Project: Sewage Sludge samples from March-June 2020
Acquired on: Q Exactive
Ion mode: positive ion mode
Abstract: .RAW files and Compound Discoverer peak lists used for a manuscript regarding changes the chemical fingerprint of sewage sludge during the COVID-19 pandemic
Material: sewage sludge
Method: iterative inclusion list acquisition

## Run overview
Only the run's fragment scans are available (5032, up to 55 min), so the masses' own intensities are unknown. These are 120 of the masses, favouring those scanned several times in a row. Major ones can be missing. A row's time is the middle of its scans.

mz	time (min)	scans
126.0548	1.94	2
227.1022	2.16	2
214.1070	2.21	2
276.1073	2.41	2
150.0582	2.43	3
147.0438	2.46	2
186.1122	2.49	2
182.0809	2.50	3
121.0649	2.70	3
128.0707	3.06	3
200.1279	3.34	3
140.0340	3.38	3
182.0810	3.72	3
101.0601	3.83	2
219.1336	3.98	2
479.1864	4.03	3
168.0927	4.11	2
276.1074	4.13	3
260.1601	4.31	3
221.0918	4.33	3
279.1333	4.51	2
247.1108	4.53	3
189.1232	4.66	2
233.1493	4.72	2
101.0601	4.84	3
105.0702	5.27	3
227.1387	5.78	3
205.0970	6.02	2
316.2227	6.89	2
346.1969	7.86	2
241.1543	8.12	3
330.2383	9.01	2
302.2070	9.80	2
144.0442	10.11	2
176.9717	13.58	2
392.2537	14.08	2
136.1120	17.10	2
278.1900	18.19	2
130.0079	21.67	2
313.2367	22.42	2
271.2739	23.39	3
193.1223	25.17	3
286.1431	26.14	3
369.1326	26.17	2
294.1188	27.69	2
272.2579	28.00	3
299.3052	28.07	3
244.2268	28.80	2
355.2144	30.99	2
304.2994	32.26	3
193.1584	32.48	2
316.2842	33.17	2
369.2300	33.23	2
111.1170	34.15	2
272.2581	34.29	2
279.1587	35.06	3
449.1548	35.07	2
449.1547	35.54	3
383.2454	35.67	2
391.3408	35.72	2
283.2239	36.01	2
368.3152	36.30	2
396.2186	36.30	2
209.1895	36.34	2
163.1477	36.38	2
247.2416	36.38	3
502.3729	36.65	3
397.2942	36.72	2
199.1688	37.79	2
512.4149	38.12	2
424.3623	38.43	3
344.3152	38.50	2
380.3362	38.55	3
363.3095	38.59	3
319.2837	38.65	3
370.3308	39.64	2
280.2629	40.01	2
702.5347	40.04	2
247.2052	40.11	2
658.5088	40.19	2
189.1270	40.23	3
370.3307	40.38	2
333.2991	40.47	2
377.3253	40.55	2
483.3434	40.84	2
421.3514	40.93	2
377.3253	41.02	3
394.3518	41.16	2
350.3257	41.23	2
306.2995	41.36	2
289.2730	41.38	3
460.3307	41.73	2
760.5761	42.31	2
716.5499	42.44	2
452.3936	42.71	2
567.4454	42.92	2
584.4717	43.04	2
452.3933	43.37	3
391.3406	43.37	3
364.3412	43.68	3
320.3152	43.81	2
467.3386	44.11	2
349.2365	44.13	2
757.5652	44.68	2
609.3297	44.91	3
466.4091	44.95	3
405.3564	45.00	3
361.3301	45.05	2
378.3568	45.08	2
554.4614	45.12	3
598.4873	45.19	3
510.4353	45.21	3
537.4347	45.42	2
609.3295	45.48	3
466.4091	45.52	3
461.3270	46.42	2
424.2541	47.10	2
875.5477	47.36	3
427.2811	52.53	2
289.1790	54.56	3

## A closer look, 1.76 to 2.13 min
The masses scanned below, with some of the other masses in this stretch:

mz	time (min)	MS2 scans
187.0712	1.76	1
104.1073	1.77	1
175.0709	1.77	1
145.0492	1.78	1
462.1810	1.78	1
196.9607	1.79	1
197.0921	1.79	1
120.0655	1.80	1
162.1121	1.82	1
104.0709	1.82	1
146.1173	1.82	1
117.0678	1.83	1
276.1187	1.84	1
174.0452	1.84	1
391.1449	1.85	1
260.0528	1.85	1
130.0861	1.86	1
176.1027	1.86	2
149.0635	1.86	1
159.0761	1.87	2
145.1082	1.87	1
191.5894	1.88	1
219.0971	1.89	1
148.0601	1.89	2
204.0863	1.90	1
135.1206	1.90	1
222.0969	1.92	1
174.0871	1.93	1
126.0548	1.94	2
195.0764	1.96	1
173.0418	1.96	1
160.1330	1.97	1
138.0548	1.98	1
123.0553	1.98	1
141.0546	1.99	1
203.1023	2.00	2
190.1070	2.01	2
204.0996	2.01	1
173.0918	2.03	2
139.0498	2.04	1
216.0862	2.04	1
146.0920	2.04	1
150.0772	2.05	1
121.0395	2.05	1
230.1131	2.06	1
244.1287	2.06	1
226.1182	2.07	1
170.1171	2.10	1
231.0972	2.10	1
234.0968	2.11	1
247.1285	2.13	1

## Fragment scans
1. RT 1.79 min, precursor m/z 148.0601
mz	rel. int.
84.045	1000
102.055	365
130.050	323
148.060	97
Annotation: Neutral formula C5H9NO4 ([M+H]+); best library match glutamic acid, SMILES NC(CCC(=O)O)C(=O)O. (Carboxylic acids and derivatives).
Peak assignments:
84.045: C4H6NO+ (CH2O2 + H2O lost)
102.055: C4H8NO2+ (CH2O2 lost)
130.050: C5H8NO3+ (H2O lost)
148.060: C5H10NO4+ precursor

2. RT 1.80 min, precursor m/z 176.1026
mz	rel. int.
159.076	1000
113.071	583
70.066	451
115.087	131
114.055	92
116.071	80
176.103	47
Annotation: [M+H]+, C6H13N3O3, N=C(O)NCCCC(N)C(=O)O, Citrulline [level 2]. Class: Carboxylic acids and derivatives.
Peak assignments:
70.066: C4H8N+
113.071: C5H9N2O+ (CH5NO2 lost)
114.055: C5H8NO2+ (CH6N2O lost)
115.087: C5H11N2O+ (CH3NO2 lost)
116.071: C5H10NO2+ (CH4N2O lost)
159.076: C6H11N2O3+ (NH3 lost)
176.103: C6H14N3O3+ precursor

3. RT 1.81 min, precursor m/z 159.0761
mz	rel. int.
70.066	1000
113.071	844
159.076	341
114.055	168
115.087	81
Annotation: Comes out with scan 2, and together they fit one molecule, C6H13N3O3, as [M+H]+ there and [M+H-NH3]+ here. That would make the ion C6H11N2O3+.
Peak assignments:
70.066: C4H8N+ (C2H3NO3 lost)
113.071: C5H9N2O+ (CH2O2 lost)
114.055: C5H8NO2+ (CH3NO lost)
115.087: C5H11N2O+ (CO2 lost)
159.076: C6H11N2O3+ precursor

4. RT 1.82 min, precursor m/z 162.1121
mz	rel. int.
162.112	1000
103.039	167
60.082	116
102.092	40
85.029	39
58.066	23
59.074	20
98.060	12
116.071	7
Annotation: Ion formula C7H16NO3+; adduct and structure open. (p = 1.00).
Peak assignments:
58.066: C3H8N+
60.082: C3H10N+
85.029: C4H5O2+
98.060: C5H8NO+
102.092: C5H12NO+ (C2H4O2 lost)
103.039: C4H7O3+ (C3H9N lost)
116.071: C5H10NO2+ (C2H6O lost)
162.112: C7H16NO3+ precursor

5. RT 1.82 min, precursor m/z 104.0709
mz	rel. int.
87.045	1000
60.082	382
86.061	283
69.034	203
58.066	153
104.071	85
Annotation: Neutral losses: NH3 to 87.045, H2O to 86.061, H2O + NH3 to 69.034, CO2 to 60.082. Low-mass fragments fit 87.045 C4H7O2+, 86.061 C4H8NO+. Formula: undetermined. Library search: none.

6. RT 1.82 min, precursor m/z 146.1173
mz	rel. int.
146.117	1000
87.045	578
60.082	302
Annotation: Ion formula C7H16NO2+; adduct and structure open. (p = 1.00).
Peak assignments:
60.082: C3H10N+ (C4H6O2 lost)
87.045: C4H7O2+ (C3H9N lost)
146.117: C7H16NO2+ precursor

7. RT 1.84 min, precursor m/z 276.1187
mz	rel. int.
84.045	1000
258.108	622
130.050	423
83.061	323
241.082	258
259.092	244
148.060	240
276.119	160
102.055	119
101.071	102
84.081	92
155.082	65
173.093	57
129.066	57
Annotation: [M+H]+ of C10H17N3O6; a weak lead is Gln-Glu, NC(=O)CCC(N)C(=O)NC(CCC(=O)O)C(=O)O or something close to it. (p = 0.53). Likely class: Carboxylic acids and derivatives.
Peak assignments:
83.061: C4H7N2+
84.045: C4H6NO+
84.081: C5H10N+
101.071: C4H9N2O+
102.055: C4H8NO2+
129.066: C5H9N2O2+
130.050: C5H8NO3+
148.060: C5H10NO4+
155.082: C7H11N2O2+
173.093: C7H13N2O3+
241.082: C10H13N2O5+ (H2O + NH3 lost)
276.119: C10H18N3O6+ precursor

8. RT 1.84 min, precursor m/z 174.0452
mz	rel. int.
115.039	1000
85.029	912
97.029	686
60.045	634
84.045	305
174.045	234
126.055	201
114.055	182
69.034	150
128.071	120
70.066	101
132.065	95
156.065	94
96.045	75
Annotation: Low-mass fragments fit 128.071 C6H10NO2+, 126.055 C6H8NO2+, 114.055 C5H8NO2+, 97.029 C5H5O2+, 96.045 C5H6NO+, 84.045 C4H6NO+, 69.034 C4H5O+. Possible markers: 84.045 (glutamate or glutamine fragment). Formula: undetermined. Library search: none.

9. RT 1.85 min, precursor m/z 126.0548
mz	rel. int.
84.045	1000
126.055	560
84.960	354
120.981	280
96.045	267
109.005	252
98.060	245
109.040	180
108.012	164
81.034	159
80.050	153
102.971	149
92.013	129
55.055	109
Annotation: Ion formula C6H8NO2+; adduct and structure open. Possibly formed in the source. (p = 0.97).
Peak assignments:
55.055: C4H7+ (C2HNO2 lost)
80.050: C5H6N+ (CH2O2 lost)
81.034: C5H5O+ (CH3NO lost)
84.045: C4H6NO+ (C2H2O lost)
96.045: C5H6NO+ (CH2O lost)
98.060: C5H8NO+ (CO lost)
126.055: C6H8NO2+ precursor

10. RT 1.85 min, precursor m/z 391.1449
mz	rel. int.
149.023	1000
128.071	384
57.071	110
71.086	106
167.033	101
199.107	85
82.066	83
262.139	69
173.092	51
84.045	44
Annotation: Low-mass fragments fit 173.092 C7H13N2O3+, 149.023 C8H5O3+, 128.071 C6H10NO2+. Possible markers: 149.023 (phthalate). Candidate ion formulas, none certain: C14H23N4O9+ 0.13. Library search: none.

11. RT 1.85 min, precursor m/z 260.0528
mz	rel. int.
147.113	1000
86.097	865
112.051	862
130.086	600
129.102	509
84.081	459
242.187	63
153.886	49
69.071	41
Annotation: Best ion formula, uncertain: C8H15KNO6+. This ion alone may not settle the call.

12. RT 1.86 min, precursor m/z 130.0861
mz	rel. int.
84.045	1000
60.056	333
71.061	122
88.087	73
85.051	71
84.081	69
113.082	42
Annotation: Likely formula C6H11NO2 ([M+H]+, ion C6H12NO2+). (p = 0.70).
Peak assignments:
84.045: C4H6NO+ (C2H6O lost)
84.081: C5H10N+ (CH2O2 lost)

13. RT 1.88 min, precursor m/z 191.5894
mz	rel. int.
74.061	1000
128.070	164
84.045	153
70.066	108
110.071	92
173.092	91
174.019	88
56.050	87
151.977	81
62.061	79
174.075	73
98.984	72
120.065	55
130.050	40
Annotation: Formula: undetermined. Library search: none.

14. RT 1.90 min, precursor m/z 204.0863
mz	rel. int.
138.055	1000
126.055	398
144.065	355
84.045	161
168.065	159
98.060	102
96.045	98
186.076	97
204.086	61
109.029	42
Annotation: Ion formula C8H14NO5+; adduct and structure open. (p = 1.00). Likely class: Organooxygen compounds.
Peak assignments:
84.045: C4H6NO+
96.045: C5H6NO+
98.060: C5H8NO+
109.029: C6H5O2+
126.055: C6H8NO2+ (C2H6O3 lost)
138.055: C7H8NO2+
144.065: C6H10NO3+ (C2H4O2 lost)
168.065: C8H10NO3+ (2 H2O lost)
186.076: C8H12NO4+ (H2O lost)
204.086: C8H14NO5+ precursor

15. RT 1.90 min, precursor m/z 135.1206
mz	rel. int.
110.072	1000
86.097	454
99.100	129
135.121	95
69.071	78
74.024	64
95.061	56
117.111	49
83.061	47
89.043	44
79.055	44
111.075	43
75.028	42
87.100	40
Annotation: Best ion formula, uncertain: C6H16NO2+. The selected precursor is its M+1 isotope peak.

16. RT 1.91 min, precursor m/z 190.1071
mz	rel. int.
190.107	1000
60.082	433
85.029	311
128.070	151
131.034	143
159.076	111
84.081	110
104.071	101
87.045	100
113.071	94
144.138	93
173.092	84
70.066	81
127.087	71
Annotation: Ion formula C8H16NO4+; adduct and structure open. (p = 0.98).
Peak assignments:
60.082: C3H10N+
70.066: C4H8N+
84.081: C5H10N+
85.029: C4H5O2+
87.045: C4H7O2+
104.071: C4H10NO2+ (C4H6O2 lost)
128.070: C6H10NO2+ (C2H6O2 lost)
131.034: C5H7O4+ (C3H9N lost)
190.107: C8H16NO4+ precursor

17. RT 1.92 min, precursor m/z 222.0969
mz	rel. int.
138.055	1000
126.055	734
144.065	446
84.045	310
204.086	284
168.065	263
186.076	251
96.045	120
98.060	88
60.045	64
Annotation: Neutral formula C8H15NO6 ([M+H]+); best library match N-acetylglucosamine, SMILES CC(O)=NC1C(O)OC(CO)C(O)C1O. Alternative with the same formula: N-Acetyl-D-Mannosamine (CC(=O)NC(C=O)C(O)C(O)C(O)CO). Class: Organooxygen compounds.
Peak assignments:
60.045: C2H6NO+
84.045: C4H6NO+
96.045: C5H6NO+
98.060: C5H8NO+
126.055: C6H8NO2+
138.055: C7H8NO2+
144.065: C6H10NO3+ (C2H6O3 lost)
168.065: C8H10NO3+ (3 H2O lost)
186.076: C8H12NO4+ (2 H2O lost)
204.086: C8H14NO5+ (H2O lost)

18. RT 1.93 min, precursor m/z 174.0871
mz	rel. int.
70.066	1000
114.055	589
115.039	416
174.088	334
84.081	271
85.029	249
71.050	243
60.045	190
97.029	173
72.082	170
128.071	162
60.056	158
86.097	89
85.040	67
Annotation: Best ion formula, uncertain: C6H12N3O3+. (p = 0.54).
Peak assignments:
60.045: C2H6NO+
70.066: C4H8N+
71.050: C4H7O+
72.082: C4H10N+
84.081: C5H10N+ (CH2N2O3 lost)
85.029: C4H5O2+ (C2H7N3O lost)
85.040: C3H5N2O+ (C3H7NO2 lost)
86.097: C5H12N+ (CN2O3 lost)
97.029: C5H5O2+ (CH7N3O lost)
114.055: C5H8NO2+ (CH4N2O lost)
115.039: C5H7O3+ (CH5N3 lost)
174.088: C6H12N3O3+ precursor
Structure candidates for C6H11N3O3 [M+H]+, most likely first:
2-oxoarginine, N=C(N)NCCCC(=O)C(=O)O 39%
something else 61%

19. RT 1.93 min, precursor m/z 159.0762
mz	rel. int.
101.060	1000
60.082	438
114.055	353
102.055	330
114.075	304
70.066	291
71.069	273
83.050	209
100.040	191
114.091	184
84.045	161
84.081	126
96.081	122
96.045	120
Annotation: Appears at about the same time as scan 2, and the two masses fit one molecule, C6H13N3O3, as [M+H]+ there and [M+H-NH3]+ here. That would make the ion C6H11N2O3+.
Peak assignments:
60.082: C3H10N+ (C3HNO3 lost)
70.066: C4H8N+ (C2H3NO3 lost)
83.050: C5H7O+ (CH4N2O2 lost)
84.045: C4H6NO+ (C2H5NO2 lost)
84.081: C5H10N+ (CHNO3 lost)
96.045: C5H6NO+ (CH5NO2 lost)
100.040: C4H6NO2+ (C2H5NO lost)
101.060: C5H9O2+ (CH2N2O lost)
102.055: C4H8NO2+ (C2H3NO lost)
114.055: C5H8NO2+ (CH3NO lost)

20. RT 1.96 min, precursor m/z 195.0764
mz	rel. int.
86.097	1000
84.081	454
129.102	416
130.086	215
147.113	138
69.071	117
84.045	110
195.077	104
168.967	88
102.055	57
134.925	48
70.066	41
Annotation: Low-mass fragments fit 130.086 C6H12NO2+, 129.102 C6H13N2O+, 102.055 C4H8NO2+, 86.097 C5H12N+, 84.081 C5H10N+, 84.045 C4H6NO+. Possible markers: 86.097 (leucine or isoleucine immonium), 84.081 (lysine or pipecolate immonium). Formula: undetermined. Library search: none.

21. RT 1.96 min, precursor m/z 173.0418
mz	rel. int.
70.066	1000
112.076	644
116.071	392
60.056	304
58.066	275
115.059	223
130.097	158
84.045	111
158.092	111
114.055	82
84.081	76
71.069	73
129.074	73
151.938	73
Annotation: Formula: undetermined. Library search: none.

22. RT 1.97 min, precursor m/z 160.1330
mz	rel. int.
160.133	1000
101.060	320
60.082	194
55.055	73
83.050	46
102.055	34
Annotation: Ion formula C8H18NO2+; adduct and structure open. (p = 1.00).
Peak assignments:
55.055: C4H7+
60.082: C3H10N+
83.050: C5H7O+
101.060: C5H9O2+ (C3H9N lost)
102.055: C4H8NO2+ (C4H10 lost)
160.133: C8H18NO2+ precursor

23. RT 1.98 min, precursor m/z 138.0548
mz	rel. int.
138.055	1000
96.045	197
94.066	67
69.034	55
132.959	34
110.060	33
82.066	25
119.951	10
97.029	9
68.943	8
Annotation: Ion formula C7H8NO2+; adduct and structure open. Possibly formed in the source. (p = 1.00).
Peak assignments:
69.034: C4H5O+ (C3H3NO lost)
82.066: C5H8N+ (C2O2 lost)
94.066: C6H8N+ (CO2 lost)
96.045: C5H6NO+ (C2H2O lost)
97.029: C5H5O2+ (C2H3N lost)
110.060: C6H8NO+ (CO lost)
138.055: C7H8NO2+ precursor

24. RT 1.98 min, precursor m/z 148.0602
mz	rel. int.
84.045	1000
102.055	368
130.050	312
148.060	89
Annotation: Neutral formula C5H9NO4 ([M+H]+); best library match glutamic acid, SMILES NC(CCC(=O)O)C(=O)O. Class: Organic acids and derivatives / Carboxylic acids and derivatives.
Peak assignments:
84.045: C4H6NO+ (CH2O2 + H2O lost)
102.055: C4H8NO2+ (CH2O2 lost)
130.050: C5H8NO3+ (H2O lost)
148.060: C5H10NO4+ precursor

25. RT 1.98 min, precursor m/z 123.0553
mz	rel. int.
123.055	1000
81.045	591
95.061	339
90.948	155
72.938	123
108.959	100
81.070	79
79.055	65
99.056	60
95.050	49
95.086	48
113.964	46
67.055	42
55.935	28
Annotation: Tentatively Nicotinamide, NC(=O)c1cccnc1 (C6H6N2O, [M+H]+). A better scan would help confirm this. (p = 0.54).
Peak assignments:
67.055: C5H7+ (CN2O lost)
81.045: C4H5N2+ (C2H2O lost)
95.061: C5H7N2+ (CO lost)
123.055: C6H7N2O+ precursor
Structure candidates for C6H6N2O [M+H]+, most likely first:
Nicotinamide, NC(=O)c1cccnc1 54%
something else 46%

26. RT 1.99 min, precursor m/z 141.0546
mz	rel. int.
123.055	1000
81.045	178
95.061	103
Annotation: Low-mass fragments fit 95.061 C5H7N2+, 81.045 C4H5N2+. Formula: undetermined. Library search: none.

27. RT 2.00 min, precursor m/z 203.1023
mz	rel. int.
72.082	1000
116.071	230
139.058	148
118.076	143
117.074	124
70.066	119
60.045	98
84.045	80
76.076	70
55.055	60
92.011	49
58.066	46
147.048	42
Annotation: Ion formula C8H15N2O4+; adduct and structure open. (p = 0.99). Likely class: Carboxylic acids and derivatives.
Peak assignments:
55.055: C4H7+
58.066: C3H8N+
60.045: C2H6NO+
70.066: C4H8N+
72.082: C4H10N+
76.076: C3H10NO+
84.045: C4H6NO+
116.071: C5H10NO2+ (C3H5NO2 lost)

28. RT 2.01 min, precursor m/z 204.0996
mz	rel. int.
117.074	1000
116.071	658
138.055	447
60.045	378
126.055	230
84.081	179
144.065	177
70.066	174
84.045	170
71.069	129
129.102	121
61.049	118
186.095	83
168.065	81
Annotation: Low-mass fragments fit 126.055 C6H8NO2+, 116.071 C5H10NO2+, 84.081 C5H10N+, 84.045 C4H6NO+, 70.066 C4H8N+. Possible markers: 84.081 (lysine or pipecolate immonium), 84.045 (glutamate or glutamine fragment), 70.066 (proline immonium). Formula: undetermined. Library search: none.

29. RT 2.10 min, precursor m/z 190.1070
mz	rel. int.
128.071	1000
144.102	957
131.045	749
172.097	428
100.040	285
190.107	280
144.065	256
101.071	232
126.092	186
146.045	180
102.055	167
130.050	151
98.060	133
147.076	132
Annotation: Ion formula C8H16NO4+; adduct and structure open. (p = 1.00).
Peak assignments:
98.060: C5H8NO+ (C3H8O3 lost)
100.040: C4H6NO2+ (C4H10O2 lost)
102.055: C4H8NO2+ (C4H8O2 lost)
126.092: C7H12NO+ (CH2O2 + H2O lost)
128.071: C6H10NO2+ (C2H6O2 lost)
130.050: C5H8NO3+ (C3H8O lost)
144.065: C6H10NO3+ (C2H6O lost)
144.102: C7H14NO2+ (CH2O2 lost)
146.045: C5H8NO4+ (C3H8 lost)
172.097: C8H14NO3+ (H2O lost)
190.107: C8H16NO4+ precursor

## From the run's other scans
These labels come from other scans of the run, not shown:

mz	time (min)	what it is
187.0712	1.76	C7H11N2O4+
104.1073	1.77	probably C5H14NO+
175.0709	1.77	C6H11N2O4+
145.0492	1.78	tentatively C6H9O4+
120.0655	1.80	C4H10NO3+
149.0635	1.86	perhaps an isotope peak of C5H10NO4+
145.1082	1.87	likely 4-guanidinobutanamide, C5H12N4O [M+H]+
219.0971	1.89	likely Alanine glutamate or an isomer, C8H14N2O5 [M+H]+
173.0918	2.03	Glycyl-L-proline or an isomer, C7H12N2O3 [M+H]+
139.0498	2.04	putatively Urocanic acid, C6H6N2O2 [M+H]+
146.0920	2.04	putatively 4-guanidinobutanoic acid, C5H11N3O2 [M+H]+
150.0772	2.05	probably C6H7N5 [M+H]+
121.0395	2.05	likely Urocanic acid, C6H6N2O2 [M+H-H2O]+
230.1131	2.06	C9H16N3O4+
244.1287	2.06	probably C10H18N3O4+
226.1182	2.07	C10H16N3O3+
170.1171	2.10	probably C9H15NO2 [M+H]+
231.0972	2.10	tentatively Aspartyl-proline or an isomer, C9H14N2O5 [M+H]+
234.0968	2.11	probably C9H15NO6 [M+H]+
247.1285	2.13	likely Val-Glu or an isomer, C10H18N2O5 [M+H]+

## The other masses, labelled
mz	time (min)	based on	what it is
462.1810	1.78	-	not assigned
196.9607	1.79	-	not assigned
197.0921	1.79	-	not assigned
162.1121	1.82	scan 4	C7H16NO3+
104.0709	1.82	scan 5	not assigned
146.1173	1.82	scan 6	C7H16NO2+
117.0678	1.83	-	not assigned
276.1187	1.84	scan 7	tentatively Gln-Glu or an isomer, C10H17N3O6 [M+H]+
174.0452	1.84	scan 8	not assigned
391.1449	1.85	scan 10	not assigned
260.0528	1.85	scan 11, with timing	probably [M+K]+ of the molecule that gives 222.0969 (putatively N-acetylglucosamine or an isomer)
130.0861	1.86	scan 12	probably C6H11NO2 [M+H]+
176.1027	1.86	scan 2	putatively Citrulline, C6H13N3O3 [M+H]+
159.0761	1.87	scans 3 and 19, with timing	probably [M+H-NH3]+ of the molecule that gives 176.1027 (putatively Citrulline)
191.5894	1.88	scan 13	not assigned
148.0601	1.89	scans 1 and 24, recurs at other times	putatively glutamic acid, C5H9NO4 [M+H]+ (perhaps background, or a peak's tail)
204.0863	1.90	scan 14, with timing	probably [M+H-H2O]+ of the molecule that gives 222.0969 (putatively N-acetylglucosamine or an isomer)
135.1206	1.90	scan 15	perhaps an isotope peak of C6H16NO2+
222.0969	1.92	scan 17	putatively N-acetylglucosamine or an isomer, C8H15NO6 [M+H]+
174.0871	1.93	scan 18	tentatively C6H12N3O3+
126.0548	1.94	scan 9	C6H8NO2+
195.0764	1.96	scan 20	not assigned
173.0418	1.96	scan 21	not assigned
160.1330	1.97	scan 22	C8H18NO2+
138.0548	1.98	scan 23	C7H8NO2+
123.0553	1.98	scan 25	tentatively Nicotinamide, C6H6N2O [M+H]+
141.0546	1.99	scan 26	not assigned
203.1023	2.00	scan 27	C8H15N2O4+
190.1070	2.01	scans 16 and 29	C8H16NO4+
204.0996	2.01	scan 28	not assigned
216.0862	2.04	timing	probably [M+H-H2O]+ of the molecule that gives 234.0968 (C9H15NO6)

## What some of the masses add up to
- At 1.86 min, 2 masses probably come from one molecule, putatively Citrulline (C6H13N3O3): 176.1027 [M+H]+ and 159.0761 [M+H-NH3]+.
- At 1.92 min, 3 masses probably come from one molecule, putatively N-acetylglucosamine or an isomer (C8H15NO6): 222.0969 [M+H]+, 260.0528 [M+K]+ and 204.0863 [M+H-H2O]+.
- At 2.11 min, 2 masses probably come from one molecule, C9H15NO6: 234.0968 [M+H]+ and 216.0862 [M+H-H2O]+.